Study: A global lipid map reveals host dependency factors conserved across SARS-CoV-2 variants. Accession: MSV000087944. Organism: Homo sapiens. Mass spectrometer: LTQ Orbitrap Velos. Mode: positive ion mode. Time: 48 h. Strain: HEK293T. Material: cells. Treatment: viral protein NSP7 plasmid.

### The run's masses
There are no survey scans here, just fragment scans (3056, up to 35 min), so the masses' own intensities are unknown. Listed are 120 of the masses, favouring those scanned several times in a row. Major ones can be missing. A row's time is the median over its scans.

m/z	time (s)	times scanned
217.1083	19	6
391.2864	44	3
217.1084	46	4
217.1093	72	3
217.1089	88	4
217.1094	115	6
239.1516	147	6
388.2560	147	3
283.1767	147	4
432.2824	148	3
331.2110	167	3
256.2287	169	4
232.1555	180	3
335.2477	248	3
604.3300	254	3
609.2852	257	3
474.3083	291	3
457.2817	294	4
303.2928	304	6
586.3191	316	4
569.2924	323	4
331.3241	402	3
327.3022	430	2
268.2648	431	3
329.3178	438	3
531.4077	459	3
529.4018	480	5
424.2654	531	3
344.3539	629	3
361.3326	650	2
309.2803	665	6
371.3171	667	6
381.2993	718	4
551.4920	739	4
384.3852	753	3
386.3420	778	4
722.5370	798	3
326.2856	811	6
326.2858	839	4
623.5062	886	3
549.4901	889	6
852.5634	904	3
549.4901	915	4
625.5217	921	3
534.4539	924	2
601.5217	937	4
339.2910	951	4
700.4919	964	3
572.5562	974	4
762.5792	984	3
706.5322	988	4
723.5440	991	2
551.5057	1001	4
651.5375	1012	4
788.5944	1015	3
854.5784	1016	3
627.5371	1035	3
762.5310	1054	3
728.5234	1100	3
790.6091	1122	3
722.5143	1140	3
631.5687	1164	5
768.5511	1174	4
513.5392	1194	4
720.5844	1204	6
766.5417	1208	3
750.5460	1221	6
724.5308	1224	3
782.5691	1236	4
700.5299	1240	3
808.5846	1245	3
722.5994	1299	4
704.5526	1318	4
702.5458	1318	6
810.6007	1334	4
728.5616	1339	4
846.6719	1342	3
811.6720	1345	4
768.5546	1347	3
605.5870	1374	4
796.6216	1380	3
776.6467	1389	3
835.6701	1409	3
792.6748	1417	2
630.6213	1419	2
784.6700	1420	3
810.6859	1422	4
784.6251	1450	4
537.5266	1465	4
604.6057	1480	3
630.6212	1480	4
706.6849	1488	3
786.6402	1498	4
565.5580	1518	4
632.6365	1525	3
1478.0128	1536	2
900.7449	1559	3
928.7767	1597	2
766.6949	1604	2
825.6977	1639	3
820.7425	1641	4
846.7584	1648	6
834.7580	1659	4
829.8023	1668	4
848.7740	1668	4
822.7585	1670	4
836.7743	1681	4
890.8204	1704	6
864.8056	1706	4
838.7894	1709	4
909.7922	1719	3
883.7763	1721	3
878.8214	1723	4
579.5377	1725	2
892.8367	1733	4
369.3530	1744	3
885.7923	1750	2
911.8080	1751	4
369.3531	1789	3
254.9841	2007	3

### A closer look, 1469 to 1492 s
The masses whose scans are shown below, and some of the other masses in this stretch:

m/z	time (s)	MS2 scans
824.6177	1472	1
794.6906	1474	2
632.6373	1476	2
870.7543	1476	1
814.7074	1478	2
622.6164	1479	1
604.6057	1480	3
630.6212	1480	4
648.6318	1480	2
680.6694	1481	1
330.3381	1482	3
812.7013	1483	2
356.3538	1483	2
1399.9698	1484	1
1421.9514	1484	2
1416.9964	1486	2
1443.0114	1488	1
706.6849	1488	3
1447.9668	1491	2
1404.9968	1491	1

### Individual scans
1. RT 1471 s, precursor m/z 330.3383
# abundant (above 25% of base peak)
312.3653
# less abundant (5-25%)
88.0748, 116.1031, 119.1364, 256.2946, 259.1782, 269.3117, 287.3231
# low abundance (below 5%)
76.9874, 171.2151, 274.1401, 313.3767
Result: Tentative composition C20H44NO2+. Much of the strong signal is not assigned to this ion.

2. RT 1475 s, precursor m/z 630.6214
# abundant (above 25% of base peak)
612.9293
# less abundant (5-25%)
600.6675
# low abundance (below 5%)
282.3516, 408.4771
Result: Ion formula C42H80NO2+; adduct and structure open. This scan alone may not settle the call. Much of the strong signal is not assigned to this ion.

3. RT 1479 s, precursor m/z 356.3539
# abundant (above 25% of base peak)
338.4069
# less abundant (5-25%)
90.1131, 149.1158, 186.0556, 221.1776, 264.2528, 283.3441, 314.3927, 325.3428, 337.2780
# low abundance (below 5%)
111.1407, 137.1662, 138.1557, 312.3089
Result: Ion formula C22H46NO2+; adduct and structure open. Much of the strong signal is not assigned to this ion.

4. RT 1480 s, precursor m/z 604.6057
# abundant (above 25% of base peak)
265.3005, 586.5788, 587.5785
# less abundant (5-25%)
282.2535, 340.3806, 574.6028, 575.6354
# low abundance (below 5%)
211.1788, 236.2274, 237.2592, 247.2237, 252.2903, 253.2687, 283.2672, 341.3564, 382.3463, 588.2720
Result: Ion formula C40H78NO2+; adduct and structure open. This scan alone may not settle the call. Much of the strong signal is not assigned to this ion.

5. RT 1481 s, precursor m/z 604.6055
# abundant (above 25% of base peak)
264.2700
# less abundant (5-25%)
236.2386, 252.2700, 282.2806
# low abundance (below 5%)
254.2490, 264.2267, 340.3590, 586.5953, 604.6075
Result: Level 3: Cer 18:1;O2/22:0 | C40H79NO3 | [M+H-H2O]+.
Assigned peaks: 236.2386 C16H30N+ | 252.2700 C17H34N+ | 264.2700 C18H34N+ | 282.2806 C18H36NO+ | 604.6075 precursor

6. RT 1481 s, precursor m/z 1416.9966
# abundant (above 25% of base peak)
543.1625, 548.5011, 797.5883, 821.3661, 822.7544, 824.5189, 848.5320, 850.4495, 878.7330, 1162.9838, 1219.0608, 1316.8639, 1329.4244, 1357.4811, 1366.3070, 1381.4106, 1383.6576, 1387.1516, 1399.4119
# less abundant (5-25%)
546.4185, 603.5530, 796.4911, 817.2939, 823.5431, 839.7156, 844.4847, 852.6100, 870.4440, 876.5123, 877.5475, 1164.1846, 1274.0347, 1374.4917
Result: Tentative composition C77H144NO17P2+. This scan alone may not settle the call. Much of the strong signal is not assigned to this ion.

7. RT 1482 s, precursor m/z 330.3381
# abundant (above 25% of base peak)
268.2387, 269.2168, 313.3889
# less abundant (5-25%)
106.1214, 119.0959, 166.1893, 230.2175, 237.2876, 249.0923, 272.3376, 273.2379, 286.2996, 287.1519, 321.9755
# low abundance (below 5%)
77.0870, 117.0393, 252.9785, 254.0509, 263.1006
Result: Tentative composition C20H44NO2+. Much of the strong signal is not assigned to this ion.

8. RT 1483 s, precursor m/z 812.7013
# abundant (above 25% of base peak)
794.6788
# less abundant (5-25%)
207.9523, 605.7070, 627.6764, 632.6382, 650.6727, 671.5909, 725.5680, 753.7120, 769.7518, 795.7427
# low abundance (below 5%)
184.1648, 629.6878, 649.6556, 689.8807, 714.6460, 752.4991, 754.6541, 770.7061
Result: Tentative composition C48H94NO8+.

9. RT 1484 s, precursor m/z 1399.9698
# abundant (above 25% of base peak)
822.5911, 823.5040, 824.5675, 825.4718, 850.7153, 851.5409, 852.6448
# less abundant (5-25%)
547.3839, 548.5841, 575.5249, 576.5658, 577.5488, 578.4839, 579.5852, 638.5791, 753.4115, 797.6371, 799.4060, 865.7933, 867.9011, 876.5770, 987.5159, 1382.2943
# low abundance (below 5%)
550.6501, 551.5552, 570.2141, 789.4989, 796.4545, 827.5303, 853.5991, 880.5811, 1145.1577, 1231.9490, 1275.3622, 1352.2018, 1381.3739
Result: Tentative composition C77H141O17P2+. This ion alone may not settle the call. Much of the strong signal is not assigned to this ion.

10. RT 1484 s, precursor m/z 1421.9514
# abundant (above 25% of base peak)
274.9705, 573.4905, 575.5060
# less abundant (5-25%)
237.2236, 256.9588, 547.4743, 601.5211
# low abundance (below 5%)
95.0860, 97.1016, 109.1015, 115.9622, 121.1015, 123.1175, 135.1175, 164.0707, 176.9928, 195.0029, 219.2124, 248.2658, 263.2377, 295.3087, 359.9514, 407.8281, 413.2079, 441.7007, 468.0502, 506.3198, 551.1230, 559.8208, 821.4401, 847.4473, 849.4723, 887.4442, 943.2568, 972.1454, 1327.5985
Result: Tentative composition C77H140NaO17P2+. This ion alone may not settle the call. Much of the strong signal is not assigned to this ion.

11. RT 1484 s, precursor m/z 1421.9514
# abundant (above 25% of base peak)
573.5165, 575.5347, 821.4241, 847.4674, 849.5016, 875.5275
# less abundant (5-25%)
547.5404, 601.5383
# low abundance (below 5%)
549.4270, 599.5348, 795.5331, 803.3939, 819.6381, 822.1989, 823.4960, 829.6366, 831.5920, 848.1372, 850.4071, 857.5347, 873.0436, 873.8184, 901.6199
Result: Tentative composition C77H140NaO17P2+. This ion alone may not settle the call. Much of the strong signal is not assigned to this ion.

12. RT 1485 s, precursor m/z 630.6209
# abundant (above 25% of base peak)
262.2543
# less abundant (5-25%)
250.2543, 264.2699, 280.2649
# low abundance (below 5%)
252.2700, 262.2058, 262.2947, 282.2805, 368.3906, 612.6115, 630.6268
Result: Ion formula C42H80NO2+; adduct and structure open. Estimated probability 1.00. Likely class: Fatty Acyls.
Assigned peaks: 250.2543 C17H32N+ | 262.2543 C18H32N+ | 264.2699 C18H34N+ | 280.2649 C18H34NO+ | 630.6268 precursor

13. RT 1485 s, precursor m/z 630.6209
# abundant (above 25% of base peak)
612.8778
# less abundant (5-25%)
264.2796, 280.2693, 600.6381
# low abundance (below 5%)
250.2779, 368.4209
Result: Likely inorganic or metal-containing ion. Estimated probability 0.80.

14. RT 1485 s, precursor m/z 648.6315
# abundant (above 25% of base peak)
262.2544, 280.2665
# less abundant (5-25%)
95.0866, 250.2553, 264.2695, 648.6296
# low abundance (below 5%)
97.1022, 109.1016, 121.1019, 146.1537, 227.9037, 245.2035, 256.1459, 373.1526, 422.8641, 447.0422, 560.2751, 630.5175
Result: Ion C42H82NO3+, likely [M+H]+ of C42H81NO3; structure open. Estimated probability 0.95.
Assigned peaks: 95.0866 C7H11+ | 97.1022 C7H13+ | 109.1016 C8H13+ | 121.1019 C9H13+ | 262.2544 C18H32N+ | 264.2695 C18H34N+ | 648.6296 precursor

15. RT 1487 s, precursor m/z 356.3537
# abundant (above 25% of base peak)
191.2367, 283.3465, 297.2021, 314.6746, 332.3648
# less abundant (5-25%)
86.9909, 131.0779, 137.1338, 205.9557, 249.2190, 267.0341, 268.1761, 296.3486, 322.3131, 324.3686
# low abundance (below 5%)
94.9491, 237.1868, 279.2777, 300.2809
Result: Ion formula C22H46NO2+; adduct and structure open. Much of the strong signal is not assigned to this ion.

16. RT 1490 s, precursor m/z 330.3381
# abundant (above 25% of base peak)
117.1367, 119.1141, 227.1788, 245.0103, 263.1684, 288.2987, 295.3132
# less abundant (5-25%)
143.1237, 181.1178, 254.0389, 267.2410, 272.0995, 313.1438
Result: Tentative composition C20H44NO2+. Much of the strong signal is not assigned to this ion.

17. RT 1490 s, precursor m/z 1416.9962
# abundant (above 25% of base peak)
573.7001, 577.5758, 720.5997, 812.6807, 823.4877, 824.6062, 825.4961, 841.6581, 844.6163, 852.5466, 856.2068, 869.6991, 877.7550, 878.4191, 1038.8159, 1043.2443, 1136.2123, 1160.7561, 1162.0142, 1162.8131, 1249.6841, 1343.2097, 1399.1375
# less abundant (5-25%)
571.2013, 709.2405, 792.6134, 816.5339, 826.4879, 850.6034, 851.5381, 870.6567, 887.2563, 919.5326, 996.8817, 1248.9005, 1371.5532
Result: Tentative composition C77H144NO17P2+.

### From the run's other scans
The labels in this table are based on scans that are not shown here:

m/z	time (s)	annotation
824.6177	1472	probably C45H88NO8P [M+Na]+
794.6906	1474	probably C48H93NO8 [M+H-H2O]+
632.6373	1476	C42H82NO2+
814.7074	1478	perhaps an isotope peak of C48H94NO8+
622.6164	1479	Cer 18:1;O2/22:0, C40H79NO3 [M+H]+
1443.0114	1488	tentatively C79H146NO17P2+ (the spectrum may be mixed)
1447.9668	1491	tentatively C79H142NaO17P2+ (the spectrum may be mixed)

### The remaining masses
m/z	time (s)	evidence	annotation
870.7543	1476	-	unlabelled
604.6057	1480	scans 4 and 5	Cer 18:1;O2/22:0, C40H79NO3 [M+H-H2O]+
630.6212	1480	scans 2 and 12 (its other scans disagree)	probably C42H80NO2+ (the spectrum may be mixed)
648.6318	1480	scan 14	probably C42H81NO3 [M+H]+
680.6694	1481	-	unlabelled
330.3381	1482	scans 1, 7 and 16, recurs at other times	tentatively C20H44NO2+ (the spectrum may be mixed) (perhaps background, or a peak's tail)
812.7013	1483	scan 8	tentatively C48H94NO8+
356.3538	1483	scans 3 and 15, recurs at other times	probably C22H46NO2+ (the spectrum may be mixed) (perhaps background, or a peak's tail)
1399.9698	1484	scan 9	tentatively C77H141O17P2+ (the spectrum may be mixed)
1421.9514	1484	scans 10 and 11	tentatively C77H140NaO17P2+ (the spectrum may be mixed)
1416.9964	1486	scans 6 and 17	tentatively C77H144NO17P2+ (the spectrum may be mixed)
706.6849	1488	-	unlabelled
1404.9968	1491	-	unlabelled